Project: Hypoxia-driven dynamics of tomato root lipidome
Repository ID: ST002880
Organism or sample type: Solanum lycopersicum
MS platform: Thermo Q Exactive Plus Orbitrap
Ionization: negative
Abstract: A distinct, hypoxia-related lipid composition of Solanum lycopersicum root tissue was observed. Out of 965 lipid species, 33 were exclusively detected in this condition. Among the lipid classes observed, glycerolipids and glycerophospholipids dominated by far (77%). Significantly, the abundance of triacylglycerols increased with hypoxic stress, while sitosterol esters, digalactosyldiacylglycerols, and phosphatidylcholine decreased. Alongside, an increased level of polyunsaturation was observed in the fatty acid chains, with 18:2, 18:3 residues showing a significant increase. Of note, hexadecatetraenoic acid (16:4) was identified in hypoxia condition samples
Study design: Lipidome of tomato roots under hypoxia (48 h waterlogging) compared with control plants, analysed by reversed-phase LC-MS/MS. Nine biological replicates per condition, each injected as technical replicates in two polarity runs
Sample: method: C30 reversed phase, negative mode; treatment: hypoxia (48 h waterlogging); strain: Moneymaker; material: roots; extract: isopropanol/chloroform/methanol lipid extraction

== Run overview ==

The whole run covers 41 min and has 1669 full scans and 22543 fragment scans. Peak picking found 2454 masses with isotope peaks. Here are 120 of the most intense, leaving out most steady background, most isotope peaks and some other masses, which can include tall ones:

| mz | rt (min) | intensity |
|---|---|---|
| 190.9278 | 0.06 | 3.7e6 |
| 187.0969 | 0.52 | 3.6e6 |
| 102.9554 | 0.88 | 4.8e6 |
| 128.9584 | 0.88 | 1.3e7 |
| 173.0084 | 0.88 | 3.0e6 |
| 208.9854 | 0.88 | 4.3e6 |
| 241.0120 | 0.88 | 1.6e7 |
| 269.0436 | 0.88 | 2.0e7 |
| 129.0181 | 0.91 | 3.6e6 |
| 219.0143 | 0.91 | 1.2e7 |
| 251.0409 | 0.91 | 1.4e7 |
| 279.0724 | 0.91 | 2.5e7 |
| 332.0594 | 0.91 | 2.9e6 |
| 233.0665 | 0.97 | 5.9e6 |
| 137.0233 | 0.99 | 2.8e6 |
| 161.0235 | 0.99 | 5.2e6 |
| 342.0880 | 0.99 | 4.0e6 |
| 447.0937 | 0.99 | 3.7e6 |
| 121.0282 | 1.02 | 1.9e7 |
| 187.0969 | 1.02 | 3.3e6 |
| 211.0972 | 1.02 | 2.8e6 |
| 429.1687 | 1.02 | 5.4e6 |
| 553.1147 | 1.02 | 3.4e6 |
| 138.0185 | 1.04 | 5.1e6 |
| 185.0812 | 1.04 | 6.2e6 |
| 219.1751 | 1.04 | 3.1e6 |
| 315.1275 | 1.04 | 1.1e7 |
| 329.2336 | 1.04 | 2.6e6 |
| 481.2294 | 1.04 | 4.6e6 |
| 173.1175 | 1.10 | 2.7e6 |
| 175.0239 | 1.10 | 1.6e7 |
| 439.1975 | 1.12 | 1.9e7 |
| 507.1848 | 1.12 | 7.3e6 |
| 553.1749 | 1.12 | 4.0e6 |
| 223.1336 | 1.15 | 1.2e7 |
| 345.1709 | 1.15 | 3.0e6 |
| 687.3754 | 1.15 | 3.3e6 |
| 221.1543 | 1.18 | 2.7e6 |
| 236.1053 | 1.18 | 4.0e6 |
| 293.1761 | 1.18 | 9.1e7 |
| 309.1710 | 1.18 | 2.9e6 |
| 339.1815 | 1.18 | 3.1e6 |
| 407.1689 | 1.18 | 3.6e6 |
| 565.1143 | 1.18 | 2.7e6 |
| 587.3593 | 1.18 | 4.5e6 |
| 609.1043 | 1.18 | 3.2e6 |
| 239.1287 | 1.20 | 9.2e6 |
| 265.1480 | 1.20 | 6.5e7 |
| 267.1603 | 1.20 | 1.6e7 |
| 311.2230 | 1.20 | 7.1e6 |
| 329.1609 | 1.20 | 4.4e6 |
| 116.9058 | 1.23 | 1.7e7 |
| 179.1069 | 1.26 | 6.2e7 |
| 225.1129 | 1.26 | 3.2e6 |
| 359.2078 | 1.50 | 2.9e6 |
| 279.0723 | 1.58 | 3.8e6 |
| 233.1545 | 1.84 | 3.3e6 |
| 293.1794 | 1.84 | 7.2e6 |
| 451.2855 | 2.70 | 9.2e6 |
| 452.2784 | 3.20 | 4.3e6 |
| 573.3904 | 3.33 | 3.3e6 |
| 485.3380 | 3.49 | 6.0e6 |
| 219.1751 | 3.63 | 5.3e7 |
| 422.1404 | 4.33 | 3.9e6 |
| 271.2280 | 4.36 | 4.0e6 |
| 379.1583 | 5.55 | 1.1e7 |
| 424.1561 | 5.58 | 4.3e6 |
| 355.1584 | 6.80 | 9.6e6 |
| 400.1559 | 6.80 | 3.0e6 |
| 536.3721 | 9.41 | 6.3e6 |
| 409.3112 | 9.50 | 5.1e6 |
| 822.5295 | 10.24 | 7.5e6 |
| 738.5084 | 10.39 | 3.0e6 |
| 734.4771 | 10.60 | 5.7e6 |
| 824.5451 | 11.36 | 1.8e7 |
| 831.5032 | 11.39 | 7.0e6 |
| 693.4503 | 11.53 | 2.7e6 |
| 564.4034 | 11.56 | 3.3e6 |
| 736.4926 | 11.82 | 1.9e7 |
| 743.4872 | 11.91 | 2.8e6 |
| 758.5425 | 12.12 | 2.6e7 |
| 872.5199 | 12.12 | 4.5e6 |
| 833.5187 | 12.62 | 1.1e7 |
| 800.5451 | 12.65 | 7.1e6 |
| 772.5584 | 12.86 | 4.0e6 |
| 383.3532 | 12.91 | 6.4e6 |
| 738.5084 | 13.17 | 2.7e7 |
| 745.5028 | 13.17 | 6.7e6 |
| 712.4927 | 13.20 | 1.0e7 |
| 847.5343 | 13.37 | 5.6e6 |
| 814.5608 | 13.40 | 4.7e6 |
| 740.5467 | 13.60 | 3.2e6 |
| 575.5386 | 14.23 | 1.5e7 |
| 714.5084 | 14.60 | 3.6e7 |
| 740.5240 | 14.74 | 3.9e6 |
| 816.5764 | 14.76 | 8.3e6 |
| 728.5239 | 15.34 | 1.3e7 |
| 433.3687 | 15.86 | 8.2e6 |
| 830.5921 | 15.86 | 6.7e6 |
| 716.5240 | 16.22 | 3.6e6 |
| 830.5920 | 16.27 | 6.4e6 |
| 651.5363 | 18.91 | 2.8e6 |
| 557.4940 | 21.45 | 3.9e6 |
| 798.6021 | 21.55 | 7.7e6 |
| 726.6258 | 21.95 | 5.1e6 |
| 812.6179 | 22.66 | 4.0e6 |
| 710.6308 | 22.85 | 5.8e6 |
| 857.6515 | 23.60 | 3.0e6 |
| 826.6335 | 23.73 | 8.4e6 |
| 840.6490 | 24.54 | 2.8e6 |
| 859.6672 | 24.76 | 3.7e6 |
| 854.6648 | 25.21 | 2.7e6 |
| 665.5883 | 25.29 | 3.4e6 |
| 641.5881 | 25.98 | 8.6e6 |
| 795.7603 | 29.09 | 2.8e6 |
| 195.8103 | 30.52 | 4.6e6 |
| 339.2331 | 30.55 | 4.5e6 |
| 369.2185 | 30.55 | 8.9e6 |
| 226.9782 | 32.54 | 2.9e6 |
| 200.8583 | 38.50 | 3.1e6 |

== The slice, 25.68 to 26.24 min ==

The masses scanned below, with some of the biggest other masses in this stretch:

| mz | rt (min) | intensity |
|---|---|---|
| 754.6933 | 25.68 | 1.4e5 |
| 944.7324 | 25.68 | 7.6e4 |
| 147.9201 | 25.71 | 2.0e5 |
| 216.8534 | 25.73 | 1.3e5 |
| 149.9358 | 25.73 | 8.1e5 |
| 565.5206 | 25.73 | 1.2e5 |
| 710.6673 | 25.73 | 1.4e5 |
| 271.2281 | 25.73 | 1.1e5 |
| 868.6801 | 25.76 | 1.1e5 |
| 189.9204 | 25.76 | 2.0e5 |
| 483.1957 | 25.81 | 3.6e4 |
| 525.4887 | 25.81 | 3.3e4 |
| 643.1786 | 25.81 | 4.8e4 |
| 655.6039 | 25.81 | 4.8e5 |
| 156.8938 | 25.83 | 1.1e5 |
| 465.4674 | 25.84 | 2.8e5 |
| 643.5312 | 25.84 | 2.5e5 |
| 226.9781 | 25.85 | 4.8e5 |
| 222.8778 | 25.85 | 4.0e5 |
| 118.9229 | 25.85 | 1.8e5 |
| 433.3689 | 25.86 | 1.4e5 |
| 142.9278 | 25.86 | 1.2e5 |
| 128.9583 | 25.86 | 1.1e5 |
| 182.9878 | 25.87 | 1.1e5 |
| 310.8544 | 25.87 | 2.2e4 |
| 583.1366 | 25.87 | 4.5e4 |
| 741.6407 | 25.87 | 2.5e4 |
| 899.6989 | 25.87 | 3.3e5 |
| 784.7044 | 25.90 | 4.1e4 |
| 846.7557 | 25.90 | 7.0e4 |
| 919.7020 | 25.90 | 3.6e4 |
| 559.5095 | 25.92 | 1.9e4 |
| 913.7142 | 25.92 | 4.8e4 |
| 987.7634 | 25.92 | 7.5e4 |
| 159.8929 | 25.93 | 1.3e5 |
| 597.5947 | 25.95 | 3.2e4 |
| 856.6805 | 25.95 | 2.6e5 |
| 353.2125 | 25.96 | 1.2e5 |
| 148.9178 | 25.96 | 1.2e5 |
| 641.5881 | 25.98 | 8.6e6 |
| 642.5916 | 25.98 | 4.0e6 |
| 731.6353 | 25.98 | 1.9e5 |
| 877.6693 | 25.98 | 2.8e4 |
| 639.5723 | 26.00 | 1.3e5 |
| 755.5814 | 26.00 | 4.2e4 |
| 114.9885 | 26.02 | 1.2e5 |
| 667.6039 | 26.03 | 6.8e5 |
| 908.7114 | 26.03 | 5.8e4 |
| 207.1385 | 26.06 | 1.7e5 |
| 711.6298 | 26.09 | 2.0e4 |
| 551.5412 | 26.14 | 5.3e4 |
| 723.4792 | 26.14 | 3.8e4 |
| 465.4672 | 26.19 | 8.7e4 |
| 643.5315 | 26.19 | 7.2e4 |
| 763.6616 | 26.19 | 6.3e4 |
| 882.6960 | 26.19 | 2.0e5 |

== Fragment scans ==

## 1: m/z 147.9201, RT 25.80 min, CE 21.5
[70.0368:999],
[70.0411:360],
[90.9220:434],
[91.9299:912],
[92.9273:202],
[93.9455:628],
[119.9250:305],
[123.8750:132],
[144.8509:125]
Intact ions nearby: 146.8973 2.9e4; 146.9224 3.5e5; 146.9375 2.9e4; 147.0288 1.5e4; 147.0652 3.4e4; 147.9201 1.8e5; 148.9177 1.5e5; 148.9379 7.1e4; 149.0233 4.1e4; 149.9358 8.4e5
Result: Likely inorganic or metal-containing ion. Estimated probability 0.80.

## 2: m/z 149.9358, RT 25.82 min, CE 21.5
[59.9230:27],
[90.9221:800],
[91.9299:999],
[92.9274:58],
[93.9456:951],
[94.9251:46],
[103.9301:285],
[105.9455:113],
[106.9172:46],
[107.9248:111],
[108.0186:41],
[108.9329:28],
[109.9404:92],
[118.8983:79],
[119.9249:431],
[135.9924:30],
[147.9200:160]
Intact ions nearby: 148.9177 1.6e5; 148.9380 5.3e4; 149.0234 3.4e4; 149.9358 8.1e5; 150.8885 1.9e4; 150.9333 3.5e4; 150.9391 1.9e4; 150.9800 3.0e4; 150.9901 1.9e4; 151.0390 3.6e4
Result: Likely inorganic or metal-containing ion. Estimated probability 0.80.

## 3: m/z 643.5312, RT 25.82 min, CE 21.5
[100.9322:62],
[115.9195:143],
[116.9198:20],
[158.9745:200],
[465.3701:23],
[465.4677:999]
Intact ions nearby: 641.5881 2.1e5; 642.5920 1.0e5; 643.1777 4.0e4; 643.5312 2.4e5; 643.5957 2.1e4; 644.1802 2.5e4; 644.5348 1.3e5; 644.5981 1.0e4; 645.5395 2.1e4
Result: Ranked ion formulas (unconfirmed): C41H71O5- 0.38. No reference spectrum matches.

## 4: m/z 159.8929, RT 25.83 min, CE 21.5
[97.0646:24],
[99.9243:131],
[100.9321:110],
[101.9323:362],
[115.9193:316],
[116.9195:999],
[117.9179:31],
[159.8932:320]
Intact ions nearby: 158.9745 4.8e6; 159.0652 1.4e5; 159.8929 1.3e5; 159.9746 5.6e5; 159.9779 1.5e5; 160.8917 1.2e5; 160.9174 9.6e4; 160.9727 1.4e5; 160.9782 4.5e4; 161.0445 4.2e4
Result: Likely inorganic or metal-containing ion. Estimated probability 0.80. The spectrum may be mixed.

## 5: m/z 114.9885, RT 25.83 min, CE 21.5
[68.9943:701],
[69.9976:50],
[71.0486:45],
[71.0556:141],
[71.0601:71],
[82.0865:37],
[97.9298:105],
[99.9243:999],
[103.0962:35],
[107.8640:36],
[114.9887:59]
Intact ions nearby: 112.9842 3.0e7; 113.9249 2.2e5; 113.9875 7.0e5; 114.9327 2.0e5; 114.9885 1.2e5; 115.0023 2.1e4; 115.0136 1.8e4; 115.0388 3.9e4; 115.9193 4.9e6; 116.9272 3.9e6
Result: Likely inorganic or metal-containing ion. A better scan would help confirm this. Estimated probability 0.78. The spectrum may be mixed.

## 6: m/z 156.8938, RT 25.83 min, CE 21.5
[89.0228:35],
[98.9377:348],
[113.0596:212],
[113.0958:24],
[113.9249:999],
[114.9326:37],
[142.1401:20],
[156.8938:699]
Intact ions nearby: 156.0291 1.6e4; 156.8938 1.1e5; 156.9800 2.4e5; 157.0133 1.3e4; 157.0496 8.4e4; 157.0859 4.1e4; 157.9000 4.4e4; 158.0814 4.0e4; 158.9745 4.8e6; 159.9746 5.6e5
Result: Likely inorganic or metal-containing ion. Estimated probability 0.80. The spectrum may be mixed.

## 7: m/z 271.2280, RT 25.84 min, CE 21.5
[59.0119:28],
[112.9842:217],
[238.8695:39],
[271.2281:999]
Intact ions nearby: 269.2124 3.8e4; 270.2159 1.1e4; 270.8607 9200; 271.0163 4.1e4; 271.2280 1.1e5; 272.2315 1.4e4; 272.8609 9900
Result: Ion formula probably C16H31O3-. A better scan would help confirm this.

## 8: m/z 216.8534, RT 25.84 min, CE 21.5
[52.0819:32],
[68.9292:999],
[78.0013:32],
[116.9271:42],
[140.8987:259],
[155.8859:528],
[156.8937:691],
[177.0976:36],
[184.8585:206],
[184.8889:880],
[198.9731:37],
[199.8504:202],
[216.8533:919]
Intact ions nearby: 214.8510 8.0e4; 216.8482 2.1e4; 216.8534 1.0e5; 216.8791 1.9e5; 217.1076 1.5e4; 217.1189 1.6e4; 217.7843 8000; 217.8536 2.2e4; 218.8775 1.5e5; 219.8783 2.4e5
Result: Likely inorganic or metal-containing ion. Estimated probability 0.80. The spectrum may be mixed.

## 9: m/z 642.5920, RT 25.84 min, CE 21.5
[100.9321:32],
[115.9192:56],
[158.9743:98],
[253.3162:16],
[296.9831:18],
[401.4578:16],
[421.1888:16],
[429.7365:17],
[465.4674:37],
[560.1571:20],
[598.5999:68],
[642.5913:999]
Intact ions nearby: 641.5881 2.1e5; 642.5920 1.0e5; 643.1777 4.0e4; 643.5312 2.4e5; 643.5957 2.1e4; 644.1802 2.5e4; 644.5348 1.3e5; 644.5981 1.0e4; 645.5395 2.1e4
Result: Likely inorganic or metal-containing ion. Estimated probability 0.80.

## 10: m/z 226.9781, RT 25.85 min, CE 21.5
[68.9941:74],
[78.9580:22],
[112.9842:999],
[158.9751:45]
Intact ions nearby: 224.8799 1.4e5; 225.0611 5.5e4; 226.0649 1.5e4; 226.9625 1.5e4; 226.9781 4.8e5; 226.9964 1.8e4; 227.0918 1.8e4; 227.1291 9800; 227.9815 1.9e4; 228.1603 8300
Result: Likely inorganic or metal-containing ion. A better scan would help confirm this. Estimated probability 0.78.

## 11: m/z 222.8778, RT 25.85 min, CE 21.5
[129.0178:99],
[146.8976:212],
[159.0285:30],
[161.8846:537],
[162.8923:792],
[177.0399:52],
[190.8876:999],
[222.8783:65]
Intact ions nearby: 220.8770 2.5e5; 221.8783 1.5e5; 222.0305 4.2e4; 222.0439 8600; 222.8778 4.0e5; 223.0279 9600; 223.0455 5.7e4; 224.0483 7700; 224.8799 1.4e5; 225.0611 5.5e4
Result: Likely inorganic or metal-containing ion. Estimated probability 0.80.

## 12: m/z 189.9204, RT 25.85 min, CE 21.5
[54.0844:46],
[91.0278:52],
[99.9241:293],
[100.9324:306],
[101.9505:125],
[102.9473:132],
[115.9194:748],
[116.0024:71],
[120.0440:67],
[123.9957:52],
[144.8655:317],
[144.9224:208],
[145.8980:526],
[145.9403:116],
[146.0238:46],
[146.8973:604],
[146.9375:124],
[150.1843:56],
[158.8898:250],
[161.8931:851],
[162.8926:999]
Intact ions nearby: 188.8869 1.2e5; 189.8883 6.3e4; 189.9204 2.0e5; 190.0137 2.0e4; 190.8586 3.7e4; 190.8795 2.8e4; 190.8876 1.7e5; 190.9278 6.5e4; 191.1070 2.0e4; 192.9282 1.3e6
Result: Likely inorganic or metal-containing ion. Estimated probability 0.80.

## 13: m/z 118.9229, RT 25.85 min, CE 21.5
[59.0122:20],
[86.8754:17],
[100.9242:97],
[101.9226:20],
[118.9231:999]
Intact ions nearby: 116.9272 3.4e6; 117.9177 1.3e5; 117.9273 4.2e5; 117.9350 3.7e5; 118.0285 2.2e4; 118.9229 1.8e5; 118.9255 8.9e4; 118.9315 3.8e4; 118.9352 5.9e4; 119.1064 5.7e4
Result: Likely inorganic or metal-containing ion. Estimated probability 0.65. The spectrum may be mixed.

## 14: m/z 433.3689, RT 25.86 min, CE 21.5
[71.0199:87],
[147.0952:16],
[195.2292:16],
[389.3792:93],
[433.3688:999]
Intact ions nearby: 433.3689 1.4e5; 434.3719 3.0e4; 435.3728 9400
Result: Mass differences fit CO2 to 389.3792. Ion formula probably C28H49O3-.

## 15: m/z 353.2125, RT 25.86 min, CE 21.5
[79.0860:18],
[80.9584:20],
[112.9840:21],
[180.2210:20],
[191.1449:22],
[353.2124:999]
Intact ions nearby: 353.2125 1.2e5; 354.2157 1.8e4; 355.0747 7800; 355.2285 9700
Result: Ion formula probably C23H29O3-. A better scan would help confirm this.

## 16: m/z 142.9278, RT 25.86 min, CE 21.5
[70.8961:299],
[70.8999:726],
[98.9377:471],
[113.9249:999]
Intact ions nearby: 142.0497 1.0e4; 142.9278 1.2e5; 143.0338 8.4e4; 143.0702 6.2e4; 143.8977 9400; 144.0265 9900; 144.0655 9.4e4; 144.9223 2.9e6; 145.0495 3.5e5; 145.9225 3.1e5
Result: Likely inorganic or metal-containing ion. A better scan would help confirm this. Estimated probability 0.78. The spectrum may be mixed.

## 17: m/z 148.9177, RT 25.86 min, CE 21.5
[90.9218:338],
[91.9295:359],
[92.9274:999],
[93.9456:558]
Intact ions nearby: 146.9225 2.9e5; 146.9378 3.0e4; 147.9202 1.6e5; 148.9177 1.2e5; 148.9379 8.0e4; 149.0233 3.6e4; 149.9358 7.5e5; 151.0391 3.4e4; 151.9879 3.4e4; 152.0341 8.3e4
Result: Likely inorganic or metal-containing ion. Estimated probability 0.80.

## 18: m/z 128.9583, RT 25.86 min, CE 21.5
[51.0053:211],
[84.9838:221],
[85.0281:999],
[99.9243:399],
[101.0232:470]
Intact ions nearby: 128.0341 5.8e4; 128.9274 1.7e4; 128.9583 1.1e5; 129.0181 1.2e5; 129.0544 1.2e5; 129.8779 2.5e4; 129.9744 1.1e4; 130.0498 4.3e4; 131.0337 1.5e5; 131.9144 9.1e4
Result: Likely inorganic or metal-containing ion. A better scan would help confirm this. Estimated probability 0.78. The spectrum may be mixed.

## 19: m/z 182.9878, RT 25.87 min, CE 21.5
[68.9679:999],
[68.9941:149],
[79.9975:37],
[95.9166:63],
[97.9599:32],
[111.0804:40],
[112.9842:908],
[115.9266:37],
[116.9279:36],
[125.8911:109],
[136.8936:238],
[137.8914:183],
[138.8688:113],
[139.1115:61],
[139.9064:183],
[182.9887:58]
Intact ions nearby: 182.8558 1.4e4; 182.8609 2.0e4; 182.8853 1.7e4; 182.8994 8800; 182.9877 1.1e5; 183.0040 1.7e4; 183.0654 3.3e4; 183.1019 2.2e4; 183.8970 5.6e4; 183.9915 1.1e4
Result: Likely inorganic or metal-containing ion. A better scan would help confirm this. Estimated probability 0.78. The spectrum may be mixed.

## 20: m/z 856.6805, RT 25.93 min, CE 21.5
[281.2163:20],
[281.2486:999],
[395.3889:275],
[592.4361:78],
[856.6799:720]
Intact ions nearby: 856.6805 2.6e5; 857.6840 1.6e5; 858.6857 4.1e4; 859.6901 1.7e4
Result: Lipid: PE 18:1_26:0 (C49H96NO8P, [M-H]-). Chain lengths come from the fragments; sn-positions and double-bond positions are open.

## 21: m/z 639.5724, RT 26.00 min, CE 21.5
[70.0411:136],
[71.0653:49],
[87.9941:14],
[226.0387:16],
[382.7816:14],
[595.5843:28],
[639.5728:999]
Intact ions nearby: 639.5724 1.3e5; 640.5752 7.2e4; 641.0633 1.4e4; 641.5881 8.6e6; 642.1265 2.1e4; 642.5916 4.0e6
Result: Likely inorganic or metal-containing ion. A better scan would help confirm this. Estimated probability 0.78.

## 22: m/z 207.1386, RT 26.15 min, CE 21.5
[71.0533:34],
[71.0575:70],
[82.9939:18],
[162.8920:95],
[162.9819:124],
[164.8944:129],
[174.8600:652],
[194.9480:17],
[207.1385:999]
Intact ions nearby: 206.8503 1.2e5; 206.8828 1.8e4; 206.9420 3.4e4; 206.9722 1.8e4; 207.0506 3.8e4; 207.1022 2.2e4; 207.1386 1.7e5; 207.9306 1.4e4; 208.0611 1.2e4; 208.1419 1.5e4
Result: Likely inorganic or metal-containing ion. Estimated probability 0.80. The spectrum may be mixed.

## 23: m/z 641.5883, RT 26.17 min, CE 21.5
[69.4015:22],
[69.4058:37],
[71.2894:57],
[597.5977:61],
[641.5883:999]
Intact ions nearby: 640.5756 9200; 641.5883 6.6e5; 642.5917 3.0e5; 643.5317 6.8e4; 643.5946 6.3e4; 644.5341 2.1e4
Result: Mass differences fit CO2 to 597.5977. Ion formula probably C43H77O3-. A better scan would help confirm this.

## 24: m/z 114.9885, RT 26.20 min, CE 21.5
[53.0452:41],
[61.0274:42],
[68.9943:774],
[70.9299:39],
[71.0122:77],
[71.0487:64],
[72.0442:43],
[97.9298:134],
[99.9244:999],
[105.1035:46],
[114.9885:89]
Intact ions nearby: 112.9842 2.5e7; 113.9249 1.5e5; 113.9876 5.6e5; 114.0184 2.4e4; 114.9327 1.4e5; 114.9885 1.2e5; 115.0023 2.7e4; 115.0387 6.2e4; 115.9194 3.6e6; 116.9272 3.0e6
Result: Likely inorganic or metal-containing ion. A better scan would help confirm this. Estimated probability 0.78. The spectrum may be mixed.

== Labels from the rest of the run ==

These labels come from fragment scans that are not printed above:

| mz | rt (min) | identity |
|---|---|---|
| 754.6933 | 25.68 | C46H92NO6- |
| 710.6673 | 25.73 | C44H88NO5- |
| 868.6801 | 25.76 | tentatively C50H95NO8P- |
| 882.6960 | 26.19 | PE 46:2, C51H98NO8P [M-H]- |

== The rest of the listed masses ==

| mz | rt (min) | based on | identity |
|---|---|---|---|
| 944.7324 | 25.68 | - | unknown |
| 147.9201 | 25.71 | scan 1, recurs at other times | probably an inorganic or metal-containing ion (perhaps background, or a peak's tail) |
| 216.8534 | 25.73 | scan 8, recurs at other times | probably an inorganic or metal-containing ion (perhaps background, or a peak's tail) |
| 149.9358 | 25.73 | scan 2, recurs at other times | probably an inorganic or metal-containing ion (perhaps background, or a peak's tail) |
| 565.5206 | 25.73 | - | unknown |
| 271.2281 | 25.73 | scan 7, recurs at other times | tentatively C16H31O3- (perhaps background, or a peak's tail) |
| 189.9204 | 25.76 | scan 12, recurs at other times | probably an inorganic or metal-containing ion (perhaps background, or a peak's tail) |
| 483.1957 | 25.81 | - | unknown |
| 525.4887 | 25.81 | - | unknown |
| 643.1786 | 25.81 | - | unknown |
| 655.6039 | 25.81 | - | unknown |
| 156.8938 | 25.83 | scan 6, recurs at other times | probably an inorganic or metal-containing ion (perhaps background, or a peak's tail) |
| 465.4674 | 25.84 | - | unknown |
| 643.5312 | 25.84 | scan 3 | unknown |
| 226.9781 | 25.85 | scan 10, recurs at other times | probably an inorganic or metal-containing ion (perhaps background, or a peak's tail) |
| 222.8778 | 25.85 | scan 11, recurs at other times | probably an inorganic or metal-containing ion (perhaps background, or a peak's tail) |
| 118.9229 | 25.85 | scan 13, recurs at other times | probably an inorganic or metal-containing ion (perhaps background, or a peak's tail) |
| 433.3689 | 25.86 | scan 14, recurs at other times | tentatively C28H49O3- (perhaps background, or a peak's tail) |
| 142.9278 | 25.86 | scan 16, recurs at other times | probably an inorganic or metal-containing ion (perhaps background, or a peak's tail) |
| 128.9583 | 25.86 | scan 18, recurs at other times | probably an inorganic or metal-containing ion (perhaps background, or a peak's tail) |
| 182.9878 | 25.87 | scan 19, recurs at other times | probably an inorganic or metal-containing ion (perhaps background, or a peak's tail) |
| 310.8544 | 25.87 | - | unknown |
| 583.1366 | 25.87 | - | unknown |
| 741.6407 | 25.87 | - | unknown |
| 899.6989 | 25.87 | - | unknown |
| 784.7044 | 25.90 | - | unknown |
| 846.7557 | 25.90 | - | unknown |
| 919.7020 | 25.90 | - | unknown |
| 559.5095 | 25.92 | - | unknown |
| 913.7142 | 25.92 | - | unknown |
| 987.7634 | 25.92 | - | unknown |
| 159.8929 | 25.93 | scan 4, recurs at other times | probably an inorganic or metal-containing ion (perhaps background, or a peak's tail) |
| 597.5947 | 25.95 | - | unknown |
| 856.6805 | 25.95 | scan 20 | PE 18:1_26:0, C49H96NO8P [M-H]- |
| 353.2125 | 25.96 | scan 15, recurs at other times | tentatively C23H29O3- (perhaps background, or a peak's tail) |
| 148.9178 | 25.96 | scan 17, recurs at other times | probably an inorganic or metal-containing ion (perhaps background, or a peak's tail) |
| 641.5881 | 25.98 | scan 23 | tentatively C43H77O3- |
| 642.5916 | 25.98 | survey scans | probably an isotope peak of 641.5881 |
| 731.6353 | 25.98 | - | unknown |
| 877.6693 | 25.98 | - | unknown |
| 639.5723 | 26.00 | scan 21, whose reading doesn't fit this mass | unknown |
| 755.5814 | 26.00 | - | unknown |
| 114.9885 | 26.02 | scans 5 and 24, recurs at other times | probably an inorganic or metal-containing ion (perhaps background, or a peak's tail) |
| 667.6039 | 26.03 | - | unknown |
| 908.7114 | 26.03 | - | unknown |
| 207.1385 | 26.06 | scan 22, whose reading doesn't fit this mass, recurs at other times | unknown (perhaps background, or a peak's tail) |
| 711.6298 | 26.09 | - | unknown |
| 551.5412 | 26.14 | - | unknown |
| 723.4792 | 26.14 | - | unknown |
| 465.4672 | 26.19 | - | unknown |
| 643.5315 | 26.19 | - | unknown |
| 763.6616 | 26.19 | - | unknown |